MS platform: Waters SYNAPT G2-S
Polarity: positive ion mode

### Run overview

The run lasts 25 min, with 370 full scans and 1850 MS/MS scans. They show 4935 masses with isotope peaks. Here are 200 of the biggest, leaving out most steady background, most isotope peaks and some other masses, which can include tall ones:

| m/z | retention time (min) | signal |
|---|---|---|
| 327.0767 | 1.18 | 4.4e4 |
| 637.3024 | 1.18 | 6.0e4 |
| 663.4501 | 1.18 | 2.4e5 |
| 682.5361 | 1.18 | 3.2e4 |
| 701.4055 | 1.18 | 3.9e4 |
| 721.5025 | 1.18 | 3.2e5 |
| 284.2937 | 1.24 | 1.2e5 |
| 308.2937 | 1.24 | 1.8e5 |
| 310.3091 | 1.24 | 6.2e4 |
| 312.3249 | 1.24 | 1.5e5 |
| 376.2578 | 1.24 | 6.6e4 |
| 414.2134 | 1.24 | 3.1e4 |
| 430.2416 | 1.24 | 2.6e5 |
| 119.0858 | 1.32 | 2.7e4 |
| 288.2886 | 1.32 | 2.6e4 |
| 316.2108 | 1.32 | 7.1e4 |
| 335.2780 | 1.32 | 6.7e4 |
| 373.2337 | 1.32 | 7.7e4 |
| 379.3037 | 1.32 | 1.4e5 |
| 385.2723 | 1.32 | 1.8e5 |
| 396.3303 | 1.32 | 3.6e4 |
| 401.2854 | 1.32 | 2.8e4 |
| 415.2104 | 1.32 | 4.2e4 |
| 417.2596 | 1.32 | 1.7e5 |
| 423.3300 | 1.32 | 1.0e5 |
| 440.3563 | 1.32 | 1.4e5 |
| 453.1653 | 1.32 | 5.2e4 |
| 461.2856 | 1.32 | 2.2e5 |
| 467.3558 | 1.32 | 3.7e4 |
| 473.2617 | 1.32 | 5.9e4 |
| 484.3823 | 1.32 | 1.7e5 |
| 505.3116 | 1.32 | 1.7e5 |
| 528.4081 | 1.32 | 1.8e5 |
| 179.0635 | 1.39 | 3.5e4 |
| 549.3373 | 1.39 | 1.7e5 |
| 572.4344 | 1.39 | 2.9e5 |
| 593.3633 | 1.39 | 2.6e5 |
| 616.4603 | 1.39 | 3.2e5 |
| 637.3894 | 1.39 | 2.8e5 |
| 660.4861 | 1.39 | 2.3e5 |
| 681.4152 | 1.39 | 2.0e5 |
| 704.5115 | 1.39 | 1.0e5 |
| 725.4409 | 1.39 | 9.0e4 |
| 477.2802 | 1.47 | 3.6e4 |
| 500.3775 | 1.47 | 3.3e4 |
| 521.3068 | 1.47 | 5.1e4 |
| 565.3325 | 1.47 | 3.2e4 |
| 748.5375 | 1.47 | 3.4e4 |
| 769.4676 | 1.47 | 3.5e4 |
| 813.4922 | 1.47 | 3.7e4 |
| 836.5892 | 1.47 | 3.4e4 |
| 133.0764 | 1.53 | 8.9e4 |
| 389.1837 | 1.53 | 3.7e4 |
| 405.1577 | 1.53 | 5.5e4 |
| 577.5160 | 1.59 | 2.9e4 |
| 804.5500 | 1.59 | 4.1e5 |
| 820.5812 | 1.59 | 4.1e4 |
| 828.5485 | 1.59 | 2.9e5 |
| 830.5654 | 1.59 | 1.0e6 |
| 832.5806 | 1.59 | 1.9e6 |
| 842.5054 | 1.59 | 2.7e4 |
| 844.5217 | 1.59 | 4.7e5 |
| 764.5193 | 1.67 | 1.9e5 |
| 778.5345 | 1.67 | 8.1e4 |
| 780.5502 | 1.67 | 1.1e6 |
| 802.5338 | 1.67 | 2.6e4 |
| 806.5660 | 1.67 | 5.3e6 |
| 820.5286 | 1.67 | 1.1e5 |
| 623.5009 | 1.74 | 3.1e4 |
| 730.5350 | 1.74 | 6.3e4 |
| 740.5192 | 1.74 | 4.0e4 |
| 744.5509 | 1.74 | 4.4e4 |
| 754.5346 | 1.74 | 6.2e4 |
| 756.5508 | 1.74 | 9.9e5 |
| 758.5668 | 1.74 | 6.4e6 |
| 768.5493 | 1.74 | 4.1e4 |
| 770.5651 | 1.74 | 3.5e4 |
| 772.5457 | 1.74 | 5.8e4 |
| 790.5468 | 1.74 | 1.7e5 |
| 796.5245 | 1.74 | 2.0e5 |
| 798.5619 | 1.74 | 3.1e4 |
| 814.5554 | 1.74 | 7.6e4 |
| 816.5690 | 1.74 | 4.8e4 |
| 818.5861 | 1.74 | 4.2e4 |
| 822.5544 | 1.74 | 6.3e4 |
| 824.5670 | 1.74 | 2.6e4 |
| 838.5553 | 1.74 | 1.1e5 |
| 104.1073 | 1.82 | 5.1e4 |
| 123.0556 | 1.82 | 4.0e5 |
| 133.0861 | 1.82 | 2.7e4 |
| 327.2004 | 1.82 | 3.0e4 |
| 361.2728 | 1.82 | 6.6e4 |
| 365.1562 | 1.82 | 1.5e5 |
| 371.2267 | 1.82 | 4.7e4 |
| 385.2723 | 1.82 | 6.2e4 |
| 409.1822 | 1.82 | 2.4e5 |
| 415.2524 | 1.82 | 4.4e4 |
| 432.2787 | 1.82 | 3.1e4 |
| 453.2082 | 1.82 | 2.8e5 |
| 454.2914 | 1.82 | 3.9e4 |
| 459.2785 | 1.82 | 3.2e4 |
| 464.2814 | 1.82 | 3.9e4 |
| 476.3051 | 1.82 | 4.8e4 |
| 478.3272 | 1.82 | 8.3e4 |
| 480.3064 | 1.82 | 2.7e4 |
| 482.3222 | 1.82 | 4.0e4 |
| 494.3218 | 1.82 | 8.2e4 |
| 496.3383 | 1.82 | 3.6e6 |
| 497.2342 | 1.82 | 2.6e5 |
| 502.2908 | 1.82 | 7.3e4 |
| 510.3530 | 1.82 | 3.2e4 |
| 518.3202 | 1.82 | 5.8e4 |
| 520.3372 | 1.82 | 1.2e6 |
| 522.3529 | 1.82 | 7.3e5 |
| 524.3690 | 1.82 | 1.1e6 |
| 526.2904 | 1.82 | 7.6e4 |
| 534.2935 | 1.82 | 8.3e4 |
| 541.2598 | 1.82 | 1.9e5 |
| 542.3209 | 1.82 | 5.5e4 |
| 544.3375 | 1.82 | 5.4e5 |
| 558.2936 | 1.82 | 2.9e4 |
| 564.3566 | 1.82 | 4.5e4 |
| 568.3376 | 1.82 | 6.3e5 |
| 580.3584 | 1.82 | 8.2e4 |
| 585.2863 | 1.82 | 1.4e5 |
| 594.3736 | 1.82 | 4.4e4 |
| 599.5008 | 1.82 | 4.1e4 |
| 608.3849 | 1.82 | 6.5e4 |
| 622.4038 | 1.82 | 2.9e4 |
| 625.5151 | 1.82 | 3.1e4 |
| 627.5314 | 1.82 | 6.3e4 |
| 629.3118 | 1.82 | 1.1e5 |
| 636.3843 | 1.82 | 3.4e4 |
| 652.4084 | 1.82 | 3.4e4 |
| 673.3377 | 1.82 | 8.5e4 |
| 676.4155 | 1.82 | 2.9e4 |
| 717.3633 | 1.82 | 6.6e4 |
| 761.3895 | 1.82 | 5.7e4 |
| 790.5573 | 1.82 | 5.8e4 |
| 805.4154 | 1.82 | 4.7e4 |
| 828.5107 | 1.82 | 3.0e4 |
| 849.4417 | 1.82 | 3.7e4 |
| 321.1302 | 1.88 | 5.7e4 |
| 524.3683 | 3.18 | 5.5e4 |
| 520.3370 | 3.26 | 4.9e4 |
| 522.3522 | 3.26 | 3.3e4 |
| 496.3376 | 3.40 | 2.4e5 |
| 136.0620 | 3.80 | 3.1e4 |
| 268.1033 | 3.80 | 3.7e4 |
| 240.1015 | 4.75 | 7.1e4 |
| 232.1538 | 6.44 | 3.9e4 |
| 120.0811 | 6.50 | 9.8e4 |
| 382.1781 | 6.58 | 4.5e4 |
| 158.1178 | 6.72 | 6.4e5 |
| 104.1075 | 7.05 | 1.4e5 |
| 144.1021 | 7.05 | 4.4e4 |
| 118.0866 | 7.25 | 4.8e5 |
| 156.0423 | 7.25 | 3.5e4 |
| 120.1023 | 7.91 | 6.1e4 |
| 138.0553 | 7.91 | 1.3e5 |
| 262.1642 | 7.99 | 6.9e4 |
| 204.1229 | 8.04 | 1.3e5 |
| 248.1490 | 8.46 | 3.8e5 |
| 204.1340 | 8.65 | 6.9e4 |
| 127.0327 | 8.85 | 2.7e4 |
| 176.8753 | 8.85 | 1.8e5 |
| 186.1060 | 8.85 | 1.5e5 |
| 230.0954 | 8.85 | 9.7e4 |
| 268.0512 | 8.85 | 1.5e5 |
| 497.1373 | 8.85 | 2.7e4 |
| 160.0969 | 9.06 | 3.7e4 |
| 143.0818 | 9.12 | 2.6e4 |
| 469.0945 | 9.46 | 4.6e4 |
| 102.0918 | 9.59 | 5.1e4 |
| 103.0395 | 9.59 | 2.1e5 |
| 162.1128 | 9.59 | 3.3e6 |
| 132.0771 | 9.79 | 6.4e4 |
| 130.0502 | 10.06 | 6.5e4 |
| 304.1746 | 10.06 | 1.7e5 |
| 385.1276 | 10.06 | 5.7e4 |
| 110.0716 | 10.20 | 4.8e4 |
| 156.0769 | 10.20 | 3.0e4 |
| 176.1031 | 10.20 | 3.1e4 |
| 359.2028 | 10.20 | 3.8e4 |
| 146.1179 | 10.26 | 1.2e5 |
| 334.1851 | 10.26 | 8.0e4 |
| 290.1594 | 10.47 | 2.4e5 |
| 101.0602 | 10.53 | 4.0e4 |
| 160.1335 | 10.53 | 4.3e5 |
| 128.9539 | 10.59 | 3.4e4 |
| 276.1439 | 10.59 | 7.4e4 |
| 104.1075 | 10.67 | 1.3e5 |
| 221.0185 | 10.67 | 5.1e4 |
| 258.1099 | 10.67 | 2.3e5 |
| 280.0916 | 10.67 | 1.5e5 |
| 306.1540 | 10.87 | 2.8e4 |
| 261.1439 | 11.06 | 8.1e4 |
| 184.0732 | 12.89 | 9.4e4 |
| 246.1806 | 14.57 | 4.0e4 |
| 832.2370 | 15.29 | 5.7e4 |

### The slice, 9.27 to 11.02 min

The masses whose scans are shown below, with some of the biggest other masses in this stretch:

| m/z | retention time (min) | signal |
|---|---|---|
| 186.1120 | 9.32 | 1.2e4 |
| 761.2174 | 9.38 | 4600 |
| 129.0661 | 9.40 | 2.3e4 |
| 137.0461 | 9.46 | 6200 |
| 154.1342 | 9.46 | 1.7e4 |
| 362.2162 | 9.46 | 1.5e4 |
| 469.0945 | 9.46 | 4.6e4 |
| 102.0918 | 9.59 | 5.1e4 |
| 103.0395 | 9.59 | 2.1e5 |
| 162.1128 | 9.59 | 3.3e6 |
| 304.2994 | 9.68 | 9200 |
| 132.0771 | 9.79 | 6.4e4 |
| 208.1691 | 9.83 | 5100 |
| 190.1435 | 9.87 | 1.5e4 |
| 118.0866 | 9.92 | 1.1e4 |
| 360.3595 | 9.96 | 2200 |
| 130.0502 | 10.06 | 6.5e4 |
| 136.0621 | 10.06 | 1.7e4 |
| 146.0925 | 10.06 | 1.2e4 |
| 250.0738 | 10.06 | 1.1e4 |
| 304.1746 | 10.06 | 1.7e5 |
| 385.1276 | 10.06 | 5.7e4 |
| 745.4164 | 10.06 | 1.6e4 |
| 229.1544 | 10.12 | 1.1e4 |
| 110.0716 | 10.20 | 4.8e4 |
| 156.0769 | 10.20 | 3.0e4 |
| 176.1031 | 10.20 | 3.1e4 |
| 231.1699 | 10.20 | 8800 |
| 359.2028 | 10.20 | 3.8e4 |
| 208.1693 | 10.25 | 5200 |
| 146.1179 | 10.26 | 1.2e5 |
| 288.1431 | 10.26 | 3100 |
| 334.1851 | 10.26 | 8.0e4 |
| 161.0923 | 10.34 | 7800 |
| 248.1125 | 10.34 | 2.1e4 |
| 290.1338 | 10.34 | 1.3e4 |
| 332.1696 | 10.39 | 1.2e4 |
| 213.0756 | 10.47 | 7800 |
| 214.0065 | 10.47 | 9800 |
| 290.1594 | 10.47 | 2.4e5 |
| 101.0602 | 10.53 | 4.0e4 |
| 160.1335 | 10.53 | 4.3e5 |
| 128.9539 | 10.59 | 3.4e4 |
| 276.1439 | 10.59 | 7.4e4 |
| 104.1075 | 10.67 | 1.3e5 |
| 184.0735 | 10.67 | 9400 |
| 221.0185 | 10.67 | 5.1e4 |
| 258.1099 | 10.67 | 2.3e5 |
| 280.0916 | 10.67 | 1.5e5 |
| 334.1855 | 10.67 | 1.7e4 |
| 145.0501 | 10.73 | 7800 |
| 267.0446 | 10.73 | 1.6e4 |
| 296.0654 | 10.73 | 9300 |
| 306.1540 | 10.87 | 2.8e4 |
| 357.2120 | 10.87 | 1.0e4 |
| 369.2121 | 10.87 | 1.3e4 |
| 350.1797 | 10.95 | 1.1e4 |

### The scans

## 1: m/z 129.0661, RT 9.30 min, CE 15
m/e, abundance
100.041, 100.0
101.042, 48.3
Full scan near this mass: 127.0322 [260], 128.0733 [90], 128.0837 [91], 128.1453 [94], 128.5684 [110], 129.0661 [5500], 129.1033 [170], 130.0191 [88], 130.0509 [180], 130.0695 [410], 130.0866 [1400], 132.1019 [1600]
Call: Ion formula probably C5H9N2O2+. This scan alone may not settle the call. Much of the strong signal is not assigned to this ion.

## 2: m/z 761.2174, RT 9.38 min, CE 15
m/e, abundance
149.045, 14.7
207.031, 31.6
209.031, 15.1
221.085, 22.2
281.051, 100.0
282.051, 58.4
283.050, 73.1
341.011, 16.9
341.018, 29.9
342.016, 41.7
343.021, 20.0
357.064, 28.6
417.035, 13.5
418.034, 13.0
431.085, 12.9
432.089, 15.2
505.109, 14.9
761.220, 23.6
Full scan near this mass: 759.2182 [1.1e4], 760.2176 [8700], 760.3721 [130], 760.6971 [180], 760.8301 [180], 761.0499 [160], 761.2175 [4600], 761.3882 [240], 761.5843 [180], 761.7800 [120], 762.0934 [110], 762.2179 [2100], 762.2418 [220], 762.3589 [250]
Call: Reads as siloxane background ion.

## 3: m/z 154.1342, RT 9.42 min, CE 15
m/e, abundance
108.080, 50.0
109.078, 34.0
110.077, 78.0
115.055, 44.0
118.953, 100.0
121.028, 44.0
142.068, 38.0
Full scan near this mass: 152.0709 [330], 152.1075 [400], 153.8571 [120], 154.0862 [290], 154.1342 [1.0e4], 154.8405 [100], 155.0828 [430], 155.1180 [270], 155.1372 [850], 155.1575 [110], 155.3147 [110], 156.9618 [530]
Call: Ion formula probably C8H16N3+. This scan alone may not settle the call. Much of the strong signal is not assigned to this ion.

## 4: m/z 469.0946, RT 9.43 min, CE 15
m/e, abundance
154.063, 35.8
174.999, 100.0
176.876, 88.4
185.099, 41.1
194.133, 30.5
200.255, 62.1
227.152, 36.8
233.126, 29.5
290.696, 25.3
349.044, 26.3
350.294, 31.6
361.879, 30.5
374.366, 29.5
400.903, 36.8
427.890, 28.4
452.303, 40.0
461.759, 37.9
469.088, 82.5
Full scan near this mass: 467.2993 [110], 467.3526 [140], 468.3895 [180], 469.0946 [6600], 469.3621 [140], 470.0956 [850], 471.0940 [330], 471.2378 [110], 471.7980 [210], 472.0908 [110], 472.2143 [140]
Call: Reads as inorganic or metal-containing ion. This scan alone may not settle the call.

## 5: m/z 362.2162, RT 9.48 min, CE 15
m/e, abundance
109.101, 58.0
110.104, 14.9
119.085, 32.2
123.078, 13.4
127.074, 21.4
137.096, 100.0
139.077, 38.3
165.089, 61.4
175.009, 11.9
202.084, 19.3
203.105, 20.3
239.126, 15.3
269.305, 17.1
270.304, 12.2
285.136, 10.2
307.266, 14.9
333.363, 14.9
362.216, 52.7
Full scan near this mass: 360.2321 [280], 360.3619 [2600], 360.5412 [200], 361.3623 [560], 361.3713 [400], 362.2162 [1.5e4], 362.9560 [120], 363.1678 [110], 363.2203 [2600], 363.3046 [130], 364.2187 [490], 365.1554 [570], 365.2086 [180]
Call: Small ions: 119.085 C9H11+, 109.101 C8H13+.

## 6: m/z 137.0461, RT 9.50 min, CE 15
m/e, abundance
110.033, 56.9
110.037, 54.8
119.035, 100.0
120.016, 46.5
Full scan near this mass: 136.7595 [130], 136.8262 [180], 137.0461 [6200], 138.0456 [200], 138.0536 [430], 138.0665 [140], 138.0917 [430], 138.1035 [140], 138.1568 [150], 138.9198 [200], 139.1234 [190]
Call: [M+H]+ of C5H4N4O; a weak lead is Allopurinol, Oc1ncnc2n[nH]cc12 or something close to it.

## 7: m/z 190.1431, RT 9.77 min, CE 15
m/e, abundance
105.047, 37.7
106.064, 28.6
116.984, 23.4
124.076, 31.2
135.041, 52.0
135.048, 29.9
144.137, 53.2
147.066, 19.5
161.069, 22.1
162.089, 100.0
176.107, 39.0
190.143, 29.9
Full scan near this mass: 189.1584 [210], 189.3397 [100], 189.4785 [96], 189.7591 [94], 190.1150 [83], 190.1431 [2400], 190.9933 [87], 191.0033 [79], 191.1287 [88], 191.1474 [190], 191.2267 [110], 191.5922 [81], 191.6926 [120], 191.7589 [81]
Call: Ion formula probably C9H20NO3+. Much of the strong signal is not assigned to this ion.

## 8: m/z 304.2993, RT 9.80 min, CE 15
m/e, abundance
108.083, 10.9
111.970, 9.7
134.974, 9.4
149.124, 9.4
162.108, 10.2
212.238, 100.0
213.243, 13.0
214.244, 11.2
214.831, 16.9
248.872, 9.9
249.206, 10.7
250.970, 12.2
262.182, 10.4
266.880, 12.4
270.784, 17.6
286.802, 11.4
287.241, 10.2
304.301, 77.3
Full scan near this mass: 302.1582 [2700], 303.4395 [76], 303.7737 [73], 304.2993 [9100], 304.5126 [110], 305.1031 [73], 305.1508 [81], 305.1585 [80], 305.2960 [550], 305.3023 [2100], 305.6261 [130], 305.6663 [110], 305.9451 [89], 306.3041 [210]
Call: [M]+ of C21H38N; a weak lead is Benzododecinium, CCCCCCCCCCCC[N+](C)(C)Cc1ccccc1 or something close to it.

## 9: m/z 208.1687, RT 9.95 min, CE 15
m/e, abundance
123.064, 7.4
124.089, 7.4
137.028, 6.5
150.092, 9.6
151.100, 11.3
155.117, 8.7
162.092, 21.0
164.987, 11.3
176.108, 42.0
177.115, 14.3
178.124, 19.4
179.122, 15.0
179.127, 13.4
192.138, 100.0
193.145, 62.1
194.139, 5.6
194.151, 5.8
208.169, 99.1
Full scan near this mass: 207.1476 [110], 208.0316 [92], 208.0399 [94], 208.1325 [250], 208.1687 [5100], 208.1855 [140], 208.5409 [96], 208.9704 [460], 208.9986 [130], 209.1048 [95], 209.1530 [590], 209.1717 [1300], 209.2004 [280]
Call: Ion formula probably C13H22NO+. This scan alone may not settle the call.

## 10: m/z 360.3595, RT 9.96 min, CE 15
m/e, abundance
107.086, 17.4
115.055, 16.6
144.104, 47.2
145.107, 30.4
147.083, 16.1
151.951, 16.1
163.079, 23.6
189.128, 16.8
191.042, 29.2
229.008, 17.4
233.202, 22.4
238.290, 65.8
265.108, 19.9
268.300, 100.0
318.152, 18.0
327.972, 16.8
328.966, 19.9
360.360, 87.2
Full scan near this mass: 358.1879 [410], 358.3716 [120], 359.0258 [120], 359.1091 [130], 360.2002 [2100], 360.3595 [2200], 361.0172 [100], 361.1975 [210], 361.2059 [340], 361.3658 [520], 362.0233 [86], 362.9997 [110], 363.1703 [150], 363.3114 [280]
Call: Ion formula probably C25H46N+. This scan alone may not settle the call. Much of the strong signal is not assigned to this ion. The spectrum may be mixed.

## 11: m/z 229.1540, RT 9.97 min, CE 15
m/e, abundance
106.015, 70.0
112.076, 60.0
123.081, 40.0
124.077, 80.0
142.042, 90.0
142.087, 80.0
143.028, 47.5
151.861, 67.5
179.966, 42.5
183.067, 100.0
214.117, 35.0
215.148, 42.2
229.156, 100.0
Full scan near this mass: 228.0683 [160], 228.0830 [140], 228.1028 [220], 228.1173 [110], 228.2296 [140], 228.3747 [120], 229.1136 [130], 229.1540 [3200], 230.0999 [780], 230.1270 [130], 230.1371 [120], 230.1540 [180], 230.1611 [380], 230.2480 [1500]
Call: The ion is C11H21N2O3+. This scan alone may not settle the call.

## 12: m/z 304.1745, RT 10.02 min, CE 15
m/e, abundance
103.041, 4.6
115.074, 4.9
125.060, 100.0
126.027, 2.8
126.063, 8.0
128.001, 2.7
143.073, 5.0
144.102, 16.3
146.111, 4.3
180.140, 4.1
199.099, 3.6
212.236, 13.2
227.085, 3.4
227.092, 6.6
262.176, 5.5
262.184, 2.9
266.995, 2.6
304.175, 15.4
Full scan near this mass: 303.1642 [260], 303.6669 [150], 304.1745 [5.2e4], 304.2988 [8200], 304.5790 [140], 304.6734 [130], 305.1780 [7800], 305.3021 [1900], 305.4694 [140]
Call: Likely the lipid CAR 7:1;O2 (C14H25NO6, [M+H]+).
Annotated peaks:
- 125.060 C7H9O2+
- 144.102 C7H14NO2+
- 227.092 C11H15O5+
- 304.175 precursor

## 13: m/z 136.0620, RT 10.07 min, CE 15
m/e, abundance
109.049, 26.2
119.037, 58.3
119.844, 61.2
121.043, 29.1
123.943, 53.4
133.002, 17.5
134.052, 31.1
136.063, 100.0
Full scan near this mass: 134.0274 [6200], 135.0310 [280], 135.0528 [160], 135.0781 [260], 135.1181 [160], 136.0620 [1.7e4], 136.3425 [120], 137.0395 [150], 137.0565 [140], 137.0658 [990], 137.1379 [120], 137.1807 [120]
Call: The ion is C5H6N5+. This scan alone may not settle the call. Much of the strong signal is not assigned to this ion.

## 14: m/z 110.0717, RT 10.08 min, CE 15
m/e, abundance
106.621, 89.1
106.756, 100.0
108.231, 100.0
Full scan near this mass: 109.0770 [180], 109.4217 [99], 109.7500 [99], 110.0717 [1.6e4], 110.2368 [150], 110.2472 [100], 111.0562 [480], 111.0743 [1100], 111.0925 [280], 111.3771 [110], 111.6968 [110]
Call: Ion formula probably C5H8N3+. Possibly formed in the source. Much of the strong signal is not assigned to this ion.

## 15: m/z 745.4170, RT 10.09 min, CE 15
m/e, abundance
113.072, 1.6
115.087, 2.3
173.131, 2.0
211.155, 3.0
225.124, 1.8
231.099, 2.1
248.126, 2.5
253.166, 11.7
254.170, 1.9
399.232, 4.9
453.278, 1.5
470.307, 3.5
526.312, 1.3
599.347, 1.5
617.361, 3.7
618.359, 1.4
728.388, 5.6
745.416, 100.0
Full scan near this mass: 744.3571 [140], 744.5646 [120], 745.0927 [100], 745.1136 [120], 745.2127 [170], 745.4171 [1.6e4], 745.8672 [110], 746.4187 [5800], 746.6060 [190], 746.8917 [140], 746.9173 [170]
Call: C31H57N10O11+; most likely C31H56N10O11 as [M+H]+. No structure assigned. This scan alone may not settle the call.
Annotated peaks:
- 113.072 C5H9N2O+
- 115.087 C5H11N2O+
- 211.155 C10H19N4O+
- 225.124 C11H17N2O3+
- 599.347 C21H47N10O10+
- 745.416 precursor

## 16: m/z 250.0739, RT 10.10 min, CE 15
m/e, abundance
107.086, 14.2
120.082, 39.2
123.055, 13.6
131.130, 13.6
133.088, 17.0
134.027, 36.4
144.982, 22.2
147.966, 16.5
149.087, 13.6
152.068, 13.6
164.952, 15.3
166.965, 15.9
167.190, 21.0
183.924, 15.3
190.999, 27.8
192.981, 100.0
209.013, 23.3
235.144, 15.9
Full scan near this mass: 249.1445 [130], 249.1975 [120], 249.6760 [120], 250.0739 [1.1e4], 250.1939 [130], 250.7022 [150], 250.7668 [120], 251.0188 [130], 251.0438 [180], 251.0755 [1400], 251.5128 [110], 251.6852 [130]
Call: Small ions: 107.086 C8H11+.

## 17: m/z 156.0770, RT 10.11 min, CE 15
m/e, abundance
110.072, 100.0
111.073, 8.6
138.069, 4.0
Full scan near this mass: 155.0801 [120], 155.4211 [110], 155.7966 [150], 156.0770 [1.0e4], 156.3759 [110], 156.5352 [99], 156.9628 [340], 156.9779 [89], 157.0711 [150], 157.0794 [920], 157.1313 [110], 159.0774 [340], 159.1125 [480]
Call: Ion formula probably C6H10N3O2+.
Annotated peaks:
- 110.072 C5H8N3+ loss of CH2O2
Structure candidates for C6H9N3O2 [M+H]+, most likely first:
- Cc1ncc(N)n1CC(=O)O (in silico): 0.10
- not listed: 0.90

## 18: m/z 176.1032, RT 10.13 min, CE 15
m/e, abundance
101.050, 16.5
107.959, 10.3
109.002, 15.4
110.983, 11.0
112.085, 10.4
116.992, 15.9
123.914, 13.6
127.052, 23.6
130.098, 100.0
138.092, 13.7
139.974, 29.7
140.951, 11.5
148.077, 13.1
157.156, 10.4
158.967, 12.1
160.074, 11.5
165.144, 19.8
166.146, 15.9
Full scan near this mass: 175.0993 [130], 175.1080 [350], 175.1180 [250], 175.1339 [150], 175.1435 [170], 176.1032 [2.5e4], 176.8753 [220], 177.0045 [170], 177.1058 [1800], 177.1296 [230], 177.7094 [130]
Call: The ion is C6H14N3O3+. This scan alone may not settle the call. Much of the strong signal is not assigned to this ion.

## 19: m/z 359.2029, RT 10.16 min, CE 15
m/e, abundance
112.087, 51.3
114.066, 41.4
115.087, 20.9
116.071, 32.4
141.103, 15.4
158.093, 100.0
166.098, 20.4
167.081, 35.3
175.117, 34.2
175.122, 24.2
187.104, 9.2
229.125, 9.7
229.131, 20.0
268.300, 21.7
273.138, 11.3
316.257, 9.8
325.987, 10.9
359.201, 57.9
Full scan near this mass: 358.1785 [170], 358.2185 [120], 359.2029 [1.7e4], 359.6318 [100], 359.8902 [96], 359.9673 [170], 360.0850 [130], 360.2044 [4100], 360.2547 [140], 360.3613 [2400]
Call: Small ions: 116.071 C5H10NO2+, 115.087 C5H11N2O+. Ranked ion formulas (unconfirmed): C14H27N6O5+, score 0.09.

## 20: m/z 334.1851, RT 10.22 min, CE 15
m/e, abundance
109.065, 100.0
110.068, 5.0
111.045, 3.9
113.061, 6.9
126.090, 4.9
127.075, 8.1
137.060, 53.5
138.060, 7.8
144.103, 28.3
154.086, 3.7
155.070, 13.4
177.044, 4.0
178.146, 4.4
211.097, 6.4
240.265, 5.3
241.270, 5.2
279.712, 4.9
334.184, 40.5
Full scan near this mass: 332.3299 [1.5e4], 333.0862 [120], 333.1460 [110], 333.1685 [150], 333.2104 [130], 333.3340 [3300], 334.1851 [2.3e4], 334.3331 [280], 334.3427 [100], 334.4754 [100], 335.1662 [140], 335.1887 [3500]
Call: Tentatively the lipid CAR 8:1;O3 (C15H27NO7, [M+H]+).
Annotated peaks:
- 109.065 C7H9O+
- 113.061 C6H9O2+
- 127.075 C7H11O2+
- 137.060 C8H9O2+
- 144.103 C7H14NO2+
- 155.070 C8H11O3+
- 334.184 precursor

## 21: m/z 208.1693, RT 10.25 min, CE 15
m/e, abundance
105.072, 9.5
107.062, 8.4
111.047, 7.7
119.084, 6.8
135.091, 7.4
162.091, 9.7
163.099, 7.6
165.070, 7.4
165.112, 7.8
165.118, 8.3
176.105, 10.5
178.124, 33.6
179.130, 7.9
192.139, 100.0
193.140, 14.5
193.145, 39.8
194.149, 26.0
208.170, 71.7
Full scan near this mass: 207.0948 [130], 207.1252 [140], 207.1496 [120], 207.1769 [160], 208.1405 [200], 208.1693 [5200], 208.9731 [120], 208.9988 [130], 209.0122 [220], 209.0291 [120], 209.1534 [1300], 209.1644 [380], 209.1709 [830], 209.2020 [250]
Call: The ion is C13H22NO+. This ion alone may not settle the call.
Annotated peaks:
- 178.124 C11H16NO+ loss of C2H6
- 192.139 C12H18NO+ loss of CH4
- 193.145 C12H19NO+•
- 208.170 precursor

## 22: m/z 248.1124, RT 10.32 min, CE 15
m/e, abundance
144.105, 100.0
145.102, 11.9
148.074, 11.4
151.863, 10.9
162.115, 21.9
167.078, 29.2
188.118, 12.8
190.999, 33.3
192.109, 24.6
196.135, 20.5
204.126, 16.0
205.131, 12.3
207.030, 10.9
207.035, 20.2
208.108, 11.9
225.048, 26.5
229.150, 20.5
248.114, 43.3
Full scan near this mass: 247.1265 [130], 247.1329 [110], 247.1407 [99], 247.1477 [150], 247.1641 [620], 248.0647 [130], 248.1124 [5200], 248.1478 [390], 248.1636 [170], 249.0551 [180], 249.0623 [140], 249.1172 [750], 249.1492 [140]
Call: Ion formula probably C10H18NO6+. This scan alone may not settle the call. Much of the strong signal is not assigned to this ion.

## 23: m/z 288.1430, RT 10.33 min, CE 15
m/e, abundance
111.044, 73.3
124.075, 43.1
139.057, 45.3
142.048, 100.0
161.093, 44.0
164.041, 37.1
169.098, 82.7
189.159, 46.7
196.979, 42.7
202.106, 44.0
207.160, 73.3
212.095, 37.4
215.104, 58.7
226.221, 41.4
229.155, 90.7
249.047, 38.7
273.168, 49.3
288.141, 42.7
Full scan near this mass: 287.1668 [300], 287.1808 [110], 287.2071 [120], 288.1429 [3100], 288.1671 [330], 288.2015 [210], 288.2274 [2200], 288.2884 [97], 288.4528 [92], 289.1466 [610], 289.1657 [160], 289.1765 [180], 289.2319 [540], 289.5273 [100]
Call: Not annotated. The spectrum may be mixed.

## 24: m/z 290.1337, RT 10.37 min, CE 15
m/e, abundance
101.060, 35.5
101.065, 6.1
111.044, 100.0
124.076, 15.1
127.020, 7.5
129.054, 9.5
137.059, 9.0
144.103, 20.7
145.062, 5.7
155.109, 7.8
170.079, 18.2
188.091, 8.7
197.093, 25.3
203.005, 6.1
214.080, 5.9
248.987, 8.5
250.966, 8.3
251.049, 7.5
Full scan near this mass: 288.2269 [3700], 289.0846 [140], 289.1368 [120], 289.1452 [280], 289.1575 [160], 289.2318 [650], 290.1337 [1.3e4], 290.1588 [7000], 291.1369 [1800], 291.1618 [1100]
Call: Ion formula probably C11H20N3O6+.
Annotated peaks:
- 101.060 C5H9O2+
- 111.044 C6H7O2+
- 124.076 C7H10NO+
- 129.054 C6H9O3+
- 137.059 C8H9O2+
- 144.103 C7H14NO2+
- 145.062 C5H9N2O3+
- 188.091 C8H14NO4+
- 197.093 C9H13N2O3+ loss of C2H7NO3

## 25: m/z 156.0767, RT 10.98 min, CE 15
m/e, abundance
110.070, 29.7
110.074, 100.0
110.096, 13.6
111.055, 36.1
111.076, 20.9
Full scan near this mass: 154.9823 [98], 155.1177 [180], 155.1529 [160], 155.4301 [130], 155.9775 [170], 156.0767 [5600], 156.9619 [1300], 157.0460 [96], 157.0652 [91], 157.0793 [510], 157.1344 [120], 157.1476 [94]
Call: C6H10N3O2+; most likely C6H9N3O2 as [M+H]+. No structure assigned.

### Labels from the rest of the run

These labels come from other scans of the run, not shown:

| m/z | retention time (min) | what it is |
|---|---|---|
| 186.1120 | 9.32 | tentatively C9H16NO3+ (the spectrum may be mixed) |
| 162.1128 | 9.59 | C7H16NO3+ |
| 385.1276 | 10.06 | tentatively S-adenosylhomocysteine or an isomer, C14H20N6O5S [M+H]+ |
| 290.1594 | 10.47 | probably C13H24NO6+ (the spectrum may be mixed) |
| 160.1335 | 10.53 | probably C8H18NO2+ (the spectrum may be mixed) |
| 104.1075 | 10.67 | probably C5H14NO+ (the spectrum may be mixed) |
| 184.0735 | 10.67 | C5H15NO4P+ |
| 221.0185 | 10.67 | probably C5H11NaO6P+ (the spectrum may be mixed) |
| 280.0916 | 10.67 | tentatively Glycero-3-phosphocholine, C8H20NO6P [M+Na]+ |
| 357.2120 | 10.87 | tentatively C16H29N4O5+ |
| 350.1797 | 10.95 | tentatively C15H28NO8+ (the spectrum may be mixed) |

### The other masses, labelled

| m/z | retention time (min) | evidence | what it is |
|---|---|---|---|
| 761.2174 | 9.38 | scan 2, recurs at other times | probably a siloxane background ion (perhaps background, or a peak's tail) |
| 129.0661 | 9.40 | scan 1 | tentatively C5H9N2O2+ (the spectrum may be mixed) |
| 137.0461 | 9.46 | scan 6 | tentatively Allopurinol or an isomer, C5H4N4O [M+H]+ |
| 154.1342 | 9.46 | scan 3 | tentatively C8H16N3+ (the spectrum may be mixed) |
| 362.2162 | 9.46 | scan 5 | unassigned |
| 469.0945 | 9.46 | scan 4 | probably an inorganic or metal-containing ion |
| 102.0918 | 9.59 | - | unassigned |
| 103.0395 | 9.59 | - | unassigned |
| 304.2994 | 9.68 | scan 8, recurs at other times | tentatively Benzododecinium or an isomer, C21H38N [M]+, usually a lab contaminant (perhaps background, or a peak's tail) |
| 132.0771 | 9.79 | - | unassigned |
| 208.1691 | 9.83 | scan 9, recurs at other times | tentatively C13H22NO+ (perhaps background, or a peak's tail) |
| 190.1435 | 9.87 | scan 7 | tentatively C9H20NO3+ (the spectrum may be mixed) |
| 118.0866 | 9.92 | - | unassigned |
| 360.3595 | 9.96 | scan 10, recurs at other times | tentatively C25H46N+ (the spectrum may be mixed) (perhaps background, or a peak's tail) |
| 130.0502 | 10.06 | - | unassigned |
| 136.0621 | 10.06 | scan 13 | probably C5H6N5+ (the spectrum may be mixed) |
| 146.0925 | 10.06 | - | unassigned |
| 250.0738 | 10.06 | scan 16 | unassigned |
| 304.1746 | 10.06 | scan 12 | likely CAR 7:1;O2, C14H25NO6 [M+H]+ |
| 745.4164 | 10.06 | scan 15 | probably C31H56N10O11 [M+H]+ |
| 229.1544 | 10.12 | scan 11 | probably C11H21N2O3+ |
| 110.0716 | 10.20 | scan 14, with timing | C5H8N3+, probably an in-source fragment of the molecule that gives 156.0769 (C6H9N3O2) |
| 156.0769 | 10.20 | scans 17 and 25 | probably C6H9N3O2 [M+H]+ |
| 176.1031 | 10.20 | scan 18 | probably C6H14N3O3+ (the spectrum may be mixed) |
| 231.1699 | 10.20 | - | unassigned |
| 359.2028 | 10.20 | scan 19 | unassigned |
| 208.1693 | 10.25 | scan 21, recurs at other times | probably C13H22NO+ (perhaps background, or a peak's tail) |
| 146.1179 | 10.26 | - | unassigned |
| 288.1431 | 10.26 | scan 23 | unassigned |
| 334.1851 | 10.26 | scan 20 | tentatively CAR 8:1;O3, C15H27NO7 [M+H]+ |
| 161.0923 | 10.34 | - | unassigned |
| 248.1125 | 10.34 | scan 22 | tentatively C10H18NO6+ (the spectrum may be mixed) |
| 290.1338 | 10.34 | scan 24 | tentatively C11H20N3O6+ |
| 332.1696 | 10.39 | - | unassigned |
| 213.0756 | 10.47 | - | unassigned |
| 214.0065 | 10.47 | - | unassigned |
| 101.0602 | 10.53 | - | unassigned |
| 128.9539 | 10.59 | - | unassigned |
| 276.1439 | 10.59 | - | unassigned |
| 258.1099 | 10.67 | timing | probably [M+H]+ of the molecule that gives 280.0916 (tentatively Glycero-3-phosphocholine) |
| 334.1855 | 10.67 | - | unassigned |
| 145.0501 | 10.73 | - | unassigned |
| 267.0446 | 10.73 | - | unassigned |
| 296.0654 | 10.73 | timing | probably [M+K]+ of the molecule that gives 280.0916 (tentatively Glycero-3-phosphocholine) |
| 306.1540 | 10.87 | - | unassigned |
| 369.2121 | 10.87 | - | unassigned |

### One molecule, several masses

- At 10.20 min, 2 masses probably come from one molecule, C6H9N3O2: 156.0769 [M+H]+ and 110.0716 fragment.
- At 10.67 min, 3 masses probably come from one molecule, tentatively Glycero-3-phosphocholine (C8H20NO6P): 280.0916 [M+Na]+, 258.1099 [M+H]+ and 296.0654 [M+K]+.